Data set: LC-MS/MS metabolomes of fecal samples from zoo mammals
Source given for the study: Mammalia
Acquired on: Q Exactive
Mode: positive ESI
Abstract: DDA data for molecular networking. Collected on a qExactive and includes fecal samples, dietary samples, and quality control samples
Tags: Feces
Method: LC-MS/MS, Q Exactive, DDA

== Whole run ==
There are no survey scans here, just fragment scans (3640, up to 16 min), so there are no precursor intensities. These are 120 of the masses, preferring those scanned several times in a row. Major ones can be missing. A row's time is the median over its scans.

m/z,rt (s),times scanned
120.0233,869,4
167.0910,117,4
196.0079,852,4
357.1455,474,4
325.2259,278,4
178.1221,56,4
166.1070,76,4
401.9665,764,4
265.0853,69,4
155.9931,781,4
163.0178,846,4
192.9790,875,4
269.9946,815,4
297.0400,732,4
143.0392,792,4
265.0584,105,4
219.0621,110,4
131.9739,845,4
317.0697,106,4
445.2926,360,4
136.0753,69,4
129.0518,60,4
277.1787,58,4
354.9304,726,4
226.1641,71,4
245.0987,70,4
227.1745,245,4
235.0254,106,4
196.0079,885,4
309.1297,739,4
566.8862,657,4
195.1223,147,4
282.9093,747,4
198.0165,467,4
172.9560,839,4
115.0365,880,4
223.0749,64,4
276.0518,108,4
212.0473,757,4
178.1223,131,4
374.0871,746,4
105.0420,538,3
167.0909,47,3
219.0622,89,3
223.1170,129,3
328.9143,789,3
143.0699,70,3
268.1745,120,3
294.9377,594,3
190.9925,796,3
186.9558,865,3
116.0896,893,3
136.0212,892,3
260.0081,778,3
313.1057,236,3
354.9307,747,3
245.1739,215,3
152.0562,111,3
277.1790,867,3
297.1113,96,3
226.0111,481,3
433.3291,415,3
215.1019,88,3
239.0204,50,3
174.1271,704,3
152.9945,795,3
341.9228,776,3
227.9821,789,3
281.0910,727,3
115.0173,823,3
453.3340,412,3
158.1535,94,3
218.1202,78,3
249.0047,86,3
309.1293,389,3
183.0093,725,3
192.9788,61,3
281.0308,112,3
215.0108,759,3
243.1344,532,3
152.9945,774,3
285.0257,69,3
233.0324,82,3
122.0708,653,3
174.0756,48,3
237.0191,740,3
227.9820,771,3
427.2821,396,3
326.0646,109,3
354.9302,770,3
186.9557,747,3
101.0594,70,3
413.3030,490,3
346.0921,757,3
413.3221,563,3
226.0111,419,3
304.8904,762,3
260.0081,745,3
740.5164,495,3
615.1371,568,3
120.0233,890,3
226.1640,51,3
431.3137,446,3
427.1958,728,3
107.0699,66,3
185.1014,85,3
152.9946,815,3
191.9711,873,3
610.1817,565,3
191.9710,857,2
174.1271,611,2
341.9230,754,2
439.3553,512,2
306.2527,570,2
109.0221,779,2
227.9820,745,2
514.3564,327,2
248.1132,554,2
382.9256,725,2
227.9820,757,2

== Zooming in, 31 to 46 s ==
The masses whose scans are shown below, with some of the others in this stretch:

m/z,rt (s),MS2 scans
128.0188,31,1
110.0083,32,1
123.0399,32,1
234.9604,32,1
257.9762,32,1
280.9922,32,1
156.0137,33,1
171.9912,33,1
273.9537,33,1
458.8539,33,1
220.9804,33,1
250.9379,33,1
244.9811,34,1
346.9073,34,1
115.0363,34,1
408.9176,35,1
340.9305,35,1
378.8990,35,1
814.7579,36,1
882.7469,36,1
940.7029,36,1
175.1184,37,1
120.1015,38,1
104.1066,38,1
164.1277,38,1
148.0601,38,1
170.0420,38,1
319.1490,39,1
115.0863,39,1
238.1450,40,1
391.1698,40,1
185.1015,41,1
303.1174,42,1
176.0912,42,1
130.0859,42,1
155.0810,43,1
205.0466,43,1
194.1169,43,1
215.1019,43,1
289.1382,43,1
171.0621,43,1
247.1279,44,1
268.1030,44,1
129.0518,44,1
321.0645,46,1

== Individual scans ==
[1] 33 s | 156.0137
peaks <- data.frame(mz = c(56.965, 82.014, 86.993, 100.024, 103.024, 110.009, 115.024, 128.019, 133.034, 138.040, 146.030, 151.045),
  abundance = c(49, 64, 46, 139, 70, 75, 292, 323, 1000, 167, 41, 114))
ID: Probably not a sample metabolite as such: magnesium adduct ion, MgC5H5N2ONa+.

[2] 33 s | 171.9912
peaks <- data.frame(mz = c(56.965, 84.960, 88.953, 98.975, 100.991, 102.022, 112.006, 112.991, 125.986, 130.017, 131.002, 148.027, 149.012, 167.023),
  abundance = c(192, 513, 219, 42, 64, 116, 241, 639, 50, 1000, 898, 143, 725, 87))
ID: Probably not a sample metabolite as such: calcium adduct ion, CaC5H5N2ONa+.

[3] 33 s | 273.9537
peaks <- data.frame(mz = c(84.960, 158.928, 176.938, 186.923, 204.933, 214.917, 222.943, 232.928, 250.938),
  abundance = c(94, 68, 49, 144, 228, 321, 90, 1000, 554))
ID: Likely inorganic or metal-containing ion.

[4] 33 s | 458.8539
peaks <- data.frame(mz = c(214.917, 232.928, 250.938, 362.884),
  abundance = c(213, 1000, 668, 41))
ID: Likely inorganic or metal-containing ion.

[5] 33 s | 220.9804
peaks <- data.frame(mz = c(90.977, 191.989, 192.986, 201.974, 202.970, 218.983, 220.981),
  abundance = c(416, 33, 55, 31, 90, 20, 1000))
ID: Likely inorganic or metal-containing ion.

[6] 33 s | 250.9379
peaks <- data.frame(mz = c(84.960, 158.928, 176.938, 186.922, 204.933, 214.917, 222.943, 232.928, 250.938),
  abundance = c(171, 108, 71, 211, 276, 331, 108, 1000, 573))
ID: Likely inorganic or metal-containing ion.

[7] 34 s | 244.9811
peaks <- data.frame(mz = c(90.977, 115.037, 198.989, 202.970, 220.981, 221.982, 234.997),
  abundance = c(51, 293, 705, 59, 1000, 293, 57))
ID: Likely inorganic or metal-containing ion.

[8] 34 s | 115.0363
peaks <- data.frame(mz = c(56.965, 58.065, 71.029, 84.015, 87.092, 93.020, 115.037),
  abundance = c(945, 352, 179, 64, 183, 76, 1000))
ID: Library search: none. Formula: undetermined.

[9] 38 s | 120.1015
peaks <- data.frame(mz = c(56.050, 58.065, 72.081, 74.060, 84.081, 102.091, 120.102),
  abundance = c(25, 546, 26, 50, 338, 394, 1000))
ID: Likely formula C5H13NO2 ([M+H]+, ion C5H14NO2+).
Peak formulas, by exact mass: 56.050 = C3H6N+; 58.065 = C3H8N+ (loss of C2H6O2); 72.081 = C4H10N+ (loss of CH4O2); 74.060 = C3H8NO+ (loss of C2H6O); 84.081 = C5H10N+ (loss of 2 H2O); 102.091 = C5H12NO+ (loss of H2O); 120.102 = precursor
Candidates for C5H13NO2 [M+H]+, with the chance of each: 3-(ethylamino)propane-1,2-diol, CCNCC(O)CO: 16%; other: 84%

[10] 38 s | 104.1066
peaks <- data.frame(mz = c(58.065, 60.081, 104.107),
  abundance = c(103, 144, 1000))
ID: Best structure, with high confidence: Choline, C[N+](C)(C)CCO (C5H14NO, [M]+). Class: Organonitrogen compounds.
Peak formulas, by exact mass: 58.065 = C3H8N+ dimethyliminium; 60.081 = C3H10N+ protonated trimethylamine; 104.107 = precursor
Candidates for C5H14NO [M]+, with the chance of each: Choline, C[N+](C)(C)CCO: 93%; other: 7%

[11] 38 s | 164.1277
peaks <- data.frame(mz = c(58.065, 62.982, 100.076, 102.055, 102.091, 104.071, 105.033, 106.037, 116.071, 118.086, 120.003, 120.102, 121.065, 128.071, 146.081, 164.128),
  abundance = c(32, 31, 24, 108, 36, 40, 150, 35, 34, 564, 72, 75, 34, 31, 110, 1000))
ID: Tentative composition C7H18NO3+. This ion alone may not settle the call.
Peak formulas, by exact mass: 58.065 = C3H8N+; 100.076 = C5H10NO+; 102.055 = C4H8NO2+; 102.091 = C5H12NO+ (loss of C2H6O2); 104.071 = C4H10NO2+ (loss of C3H8O); 116.071 = C5H10NO2+; 118.086 = C5H12NO2+ (loss of C2H6O); 120.102 = C5H14NO2+ (loss of C2H4O); 164.128 = precursor

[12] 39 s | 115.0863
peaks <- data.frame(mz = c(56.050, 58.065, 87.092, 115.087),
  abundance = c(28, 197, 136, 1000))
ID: Tentatively 1,3-Dimethyl-2-imidazolidinone, CN1CCN(C)C1=O (C5H10N2O, [M+H]+).
Peak formulas, by exact mass: 56.050 = C3H6N+ (loss of C2H5NO); 58.065 = C3H8N+ (loss of C2H3NO); 87.092 = C4H11N2+ (loss of CO); 115.087 = precursor
Candidates for C5H10N2O [M+H]+, with the chance of each: 1,3-Dimethyl-2-imidazolidinone, CN1CCN(C)C1=O: 68%; 1-methylpiperazin-2-one, CN1CCNCC1=O: 7%; other: 25%

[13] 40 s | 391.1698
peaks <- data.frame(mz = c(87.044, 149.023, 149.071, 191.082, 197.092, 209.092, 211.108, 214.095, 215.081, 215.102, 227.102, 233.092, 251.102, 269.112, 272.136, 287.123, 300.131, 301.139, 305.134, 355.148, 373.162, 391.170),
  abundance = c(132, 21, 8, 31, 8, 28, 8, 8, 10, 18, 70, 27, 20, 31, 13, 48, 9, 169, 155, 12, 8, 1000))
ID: Tentatively O=C(O)CCCOC(CO)C(O)C(O)c1cnc(CC(O)C(O)CO)cn1 or a related isomer (C16H26N2O9, [M+H]+).
Peak formulas, by exact mass: 87.044 = C4H7O2+; 149.023 = C8H5O3+; 149.071 = C8H9N2O+; 191.082 = C10H11N2O2+; 197.092 = C9H13N2O3+; 209.092 = C10H13N2O3+; 211.108 = C10H15N2O3+; 215.081 = C12H11N2O2+; 215.102 = C9H15N2O4+; 227.102 = C10H15N2O4+; 269.112 = C12H17N2O5+; 287.123 = C12H19N2O6+; 301.139 = C13H21N2O6+ (loss of C3H6O3); 305.134 = C12H21N2O7+ (loss of C4H6O2); 391.170 = precursor

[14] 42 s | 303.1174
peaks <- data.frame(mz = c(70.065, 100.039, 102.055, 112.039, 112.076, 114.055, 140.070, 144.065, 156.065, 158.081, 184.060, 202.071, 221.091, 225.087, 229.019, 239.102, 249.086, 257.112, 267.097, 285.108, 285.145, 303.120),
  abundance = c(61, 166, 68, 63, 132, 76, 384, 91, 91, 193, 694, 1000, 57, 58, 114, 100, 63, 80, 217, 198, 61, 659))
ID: Likely formula C12H18N2O7 ([M+H]+, ion C12H19N2O7+). Class: Carboxylic acids and derivatives.
Peak formulas, by exact mass: 70.065 = C4H8N+; 100.039 = C4H6NO2+; 102.055 = C4H8NO2+; 112.039 = C5H6NO2+; 112.076 = C6H10NO+; 114.055 = C5H8NO2+; 140.070 = C7H10NO2+; 144.065 = C6H10NO3+; 156.065 = C7H10NO3+; 158.081 = C7H12NO3+; 184.060 = C8H10NO4+; 202.071 = C8H12NO5+; 221.091 = C11H13N2O3+; 225.087 = C10H13N2O4+ (loss of C2H6O3); 239.102 = C11H15N2O4+ (loss of CH2O2 + H2O); 249.086 = C12H13N2O4+ (loss of 3 H2O); 267.097 = C12H15N2O5+ (loss of 2 H2O); 285.108 = C12H17N2O6+ (loss of H2O); 303.120 = precursor
Candidates, with the chance of each: 3''-deamino-3''-oxonicotianamine, O=C(O)C(=O)CCNC(CCN1CCC1C(=O)O)C(=O)O as [M+H]+: 38%; Mugineic acid, O=C(O)C(O)CCNC(C(=O)O)C(O)CN1CCC1C(=O)O as [M+H-H2O]+: 10%; other: 52%

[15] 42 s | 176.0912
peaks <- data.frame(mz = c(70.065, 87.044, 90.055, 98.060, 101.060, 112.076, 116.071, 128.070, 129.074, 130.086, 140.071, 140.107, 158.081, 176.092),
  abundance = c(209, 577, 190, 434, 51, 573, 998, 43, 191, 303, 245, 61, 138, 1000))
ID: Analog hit: a known compound | CC(O)CNC(CC(=O)O)C(=O)O | [M+H]+ | delta -15.9949 | -O. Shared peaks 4, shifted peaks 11. Formula C7H13NO4, [M+H]+. Treat the relationship as a lead only.
Peak formulas, by exact mass: 70.065 = C4H8N+; 98.060 = C5H8NO+ (loss of C2H6O3); 112.076 = C6H10NO+ (loss of CH2O2 + H2O); 116.071 = C5H10NO2+ (loss of C2H4O2); 128.070 = C6H10NO2+ (loss of CH4O2); 130.086 = C6H12NO2+ (loss of CH2O2); 140.071 = C7H10NO2+ (loss of 2 H2O); 158.081 = C7H12NO3+ (loss of H2O); 176.092 = precursor

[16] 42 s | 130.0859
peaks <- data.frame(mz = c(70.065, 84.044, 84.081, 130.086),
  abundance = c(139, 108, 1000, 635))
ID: Composition C6H12NO2+; not identified further. Class: Carboxylic acids and derivatives. Possibly formed in the source.
Peak formulas, by exact mass: 70.065 = C4H8N+ (loss of C2H4O2); 84.044 = C4H6NO+ (loss of C2H6O); 84.081 = C5H10N+ (loss of CH2O2); 130.086 = precursor

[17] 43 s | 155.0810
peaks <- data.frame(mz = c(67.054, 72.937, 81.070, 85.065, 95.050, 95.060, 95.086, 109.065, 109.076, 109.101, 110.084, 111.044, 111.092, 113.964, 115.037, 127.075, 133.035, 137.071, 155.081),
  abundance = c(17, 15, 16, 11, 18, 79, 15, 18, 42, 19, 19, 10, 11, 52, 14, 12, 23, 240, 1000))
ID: Likely formula C7H10N2O2 ([M+H]+, ion C7H11N2O2+).
Peak formulas, by exact mass: 67.054 = C5H7+ (loss of C2H4N2O2); 81.070 = C6H9+ (loss of CH2N2O2); 85.065 = C5H9O+ (loss of C2H2N2O); 95.050 = C6H7O+ (loss of CH4N2O); 95.060 = C5H7N2+ (loss of C2H4O2); 109.076 = C6H9N2+ (loss of CH2O2); 111.044 = C6H7O2+ (loss of CH4N2); 111.092 = C6H11N2+ (loss of CO2); 137.071 = C7H9N2O+ (loss of H2O); 155.081 = precursor

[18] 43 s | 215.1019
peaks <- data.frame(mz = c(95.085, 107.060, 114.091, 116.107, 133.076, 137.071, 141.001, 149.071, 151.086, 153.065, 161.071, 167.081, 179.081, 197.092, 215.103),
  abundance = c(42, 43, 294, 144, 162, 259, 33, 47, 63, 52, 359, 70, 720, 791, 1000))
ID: Likely formula C9H14N2O4 ([M+H]+, ion C9H15N2O4+).
Peak formulas, by exact mass: 95.085 = C7H11+; 107.060 = C6H7N2+; 114.091 = C6H12NO+; 116.107 = C6H14NO+ (loss of C3HNO3); 133.076 = C8H9N2+; 137.071 = C7H9N2O+ (loss of C2H6O3); 149.071 = C8H9N2O+; 151.086 = C8H11N2O+ (loss of CH2O2 + H2O); 153.065 = C7H9N2O2+ (loss of C2H6O2); 161.071 = C9H9N2O+ (loss of 3 H2O); 167.081 = C8H11N2O2+ (loss of CH4O2); 179.081 = C9H11N2O2+ (loss of 2 H2O); 197.092 = C9H13N2O3+ (loss of H2O); 215.103 = precursor

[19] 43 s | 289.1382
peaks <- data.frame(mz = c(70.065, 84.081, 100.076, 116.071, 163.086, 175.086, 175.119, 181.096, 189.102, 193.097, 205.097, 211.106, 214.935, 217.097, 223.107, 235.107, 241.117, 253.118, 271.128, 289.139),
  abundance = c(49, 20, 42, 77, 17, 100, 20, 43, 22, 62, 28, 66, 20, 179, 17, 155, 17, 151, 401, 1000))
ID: Likely formula C12H20N2O6 ([M+H]+, ion C12H21N2O6+). Class: Diazines.
Peak formulas, by exact mass: 70.065 = C4H8N+; 84.081 = C5H10N+; 100.076 = C5H10NO+; 116.071 = C5H10NO2+; 163.086 = C9H11N2O+; 175.086 = C10H11N2O+; 181.096 = C9H13N2O2+; 189.102 = C11H13N2O+; 193.097 = C10H13N2O2+; 205.097 = C11H13N2O2+; 217.097 = C12H13N2O2+; 223.107 = C11H15N2O3+; 235.107 = C12H15N2O3+ (loss of 3 H2O); 253.118 = C12H17N2O4+ (loss of 2 H2O); 271.128 = C12H19N2O5+ (loss of H2O); 289.139 = precursor
Candidates for C12H20N2O6 [M+H]+, with the chance of each: 4-[6-(2,3,4-trihydroxybutyl)pyrazin-2-yl]butane-1,2,3-triol, OCC(O)C(O)Cc1cncc(CC(O)C(O)CO)n1: 9%; 4-[5-(2,3,4-trihydroxybutyl)pyrazin-2-yl]butane-1,2,3-triol, OCC(O)C(O)Cc1cnc(CC(O)C(O)CO)cn1 (in silico): 8%; 1-[5-(3,4-dihydroxybutyl)pyrazin-2-yl]butane-1,2,3,4-tetrol, OCC(O)CCc1cnc(C(O)C(O)C(O)CO)cn1: 4%; other: 79%

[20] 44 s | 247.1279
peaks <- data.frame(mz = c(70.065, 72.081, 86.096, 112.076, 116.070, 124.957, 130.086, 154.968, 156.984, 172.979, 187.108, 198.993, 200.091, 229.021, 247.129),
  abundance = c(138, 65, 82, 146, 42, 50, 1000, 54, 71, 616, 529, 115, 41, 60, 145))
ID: Likely formula C10H18N2O5 ([M+H]+, ion C10H19N2O5+). Class: Carboxylic acids and derivatives.
Peak formulas, by exact mass: 70.065 = C4H8N+; 72.081 = C4H10N+; 86.096 = C5H12N+; 112.076 = C6H10NO+; 116.070 = C5H10NO2+; 130.086 = C6H12NO2+; 187.108 = C8H15N2O3+ (loss of C2H4O2); 200.091 = C9H14NO4+ (loss of CH5NO); 247.129 = precursor

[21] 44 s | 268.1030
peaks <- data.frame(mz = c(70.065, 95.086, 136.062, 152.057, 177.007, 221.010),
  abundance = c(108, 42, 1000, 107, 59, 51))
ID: [M+H]+ of C10H13N5O4, probably Adenosine, Nc1ncnc2c1ncn2C1OC(CO)C(O)C1O. Class: Purine nucleosides.
Peak formulas, by exact mass: 70.065 = C4H8N+; 95.086 = C7H11+; 136.062 = C5H6N5+ protonated adenine; 152.057 = C5H6N5O+
Candidates for C10H13N5O4 [M+H]+, with the chance of each: Adenosine, Nc1ncnc2c1ncn2C1OC(CO)C(O)C1O: 70%; other: 30%

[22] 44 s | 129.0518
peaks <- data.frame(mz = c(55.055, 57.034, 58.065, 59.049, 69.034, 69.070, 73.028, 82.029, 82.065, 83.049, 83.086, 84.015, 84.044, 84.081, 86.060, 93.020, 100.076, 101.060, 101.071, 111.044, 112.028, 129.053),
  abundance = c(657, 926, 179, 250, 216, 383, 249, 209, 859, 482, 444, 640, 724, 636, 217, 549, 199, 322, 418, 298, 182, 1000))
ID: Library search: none. Formula: undetermined. Low-mass fragments fit 84.044 C4H6NO+, 82.029 C4H4NO+, 73.028 C3H5O2+, 59.049 C3H7O+, 57.034 C3H5O+. Often a marker: 84.044 (glutamate or glutamine fragment); isomers are possible.

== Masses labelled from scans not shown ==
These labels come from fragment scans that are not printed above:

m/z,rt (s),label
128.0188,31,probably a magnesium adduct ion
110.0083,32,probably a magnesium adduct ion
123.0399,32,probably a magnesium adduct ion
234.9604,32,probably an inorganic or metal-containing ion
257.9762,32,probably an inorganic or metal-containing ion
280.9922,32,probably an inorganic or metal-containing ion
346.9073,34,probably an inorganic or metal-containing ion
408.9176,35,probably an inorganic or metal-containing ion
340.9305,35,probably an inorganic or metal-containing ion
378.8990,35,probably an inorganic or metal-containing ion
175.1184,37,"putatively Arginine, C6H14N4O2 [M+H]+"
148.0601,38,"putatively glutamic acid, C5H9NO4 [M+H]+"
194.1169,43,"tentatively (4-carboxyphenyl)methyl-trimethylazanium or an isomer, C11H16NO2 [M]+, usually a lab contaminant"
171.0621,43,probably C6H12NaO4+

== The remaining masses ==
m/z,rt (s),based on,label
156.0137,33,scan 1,probably a magnesium adduct ion
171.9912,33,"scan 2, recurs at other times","probably a calcium adduct ion (perhaps background, or a peak's tail)"
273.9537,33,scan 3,probably an inorganic or metal-containing ion
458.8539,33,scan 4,probably an inorganic or metal-containing ion
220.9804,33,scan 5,probably an inorganic or metal-containing ion
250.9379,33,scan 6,probably an inorganic or metal-containing ion
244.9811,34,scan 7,probably an inorganic or metal-containing ion
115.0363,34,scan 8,unknown
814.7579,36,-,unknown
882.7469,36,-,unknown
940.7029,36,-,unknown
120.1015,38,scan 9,probably C5H13NO2 [M+H]+
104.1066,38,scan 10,"Choline, C5H14NO [M]+"
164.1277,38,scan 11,tentatively C7H18NO3+
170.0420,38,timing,probably [M+Na]+ of the molecule that gives 148.0601 (putatively glutamic acid)
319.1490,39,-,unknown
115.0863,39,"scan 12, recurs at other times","tentatively 1,3-Dimethyl-2-imidazolidinone, C5H10N2O [M+H]+ (perhaps background, or a peak's tail)"
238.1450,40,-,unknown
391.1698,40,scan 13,"tentatively O=C(O)CCCOC(CO)C(O)C(O)c1cnc(CC(O)C(O)CO)cn1 or an isomer, C16H26N2O9 [M+H]+"
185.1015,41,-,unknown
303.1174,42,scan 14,probably C12H18N2O7 [M+H]+
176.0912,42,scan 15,probably C7H13NO4 [M+H]+
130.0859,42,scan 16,C6H12NO2+
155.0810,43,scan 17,probably C7H10N2O2 [M+H]+
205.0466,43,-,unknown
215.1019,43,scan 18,probably C9H14N2O4 [M+H]+
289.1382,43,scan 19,probably C12H20N2O6 [M+H]+
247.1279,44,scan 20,probably C10H18N2O5 [M+H]+
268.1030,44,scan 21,"likely Adenosine, C10H13N5O4 [M+H]+"
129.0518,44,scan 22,unknown
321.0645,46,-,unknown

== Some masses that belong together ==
- At 38 s, 2 masses probably come from one molecule, putatively glutamic acid (C5H9NO4): 148.0601 [M+H]+ and 170.0420 [M+Na]+.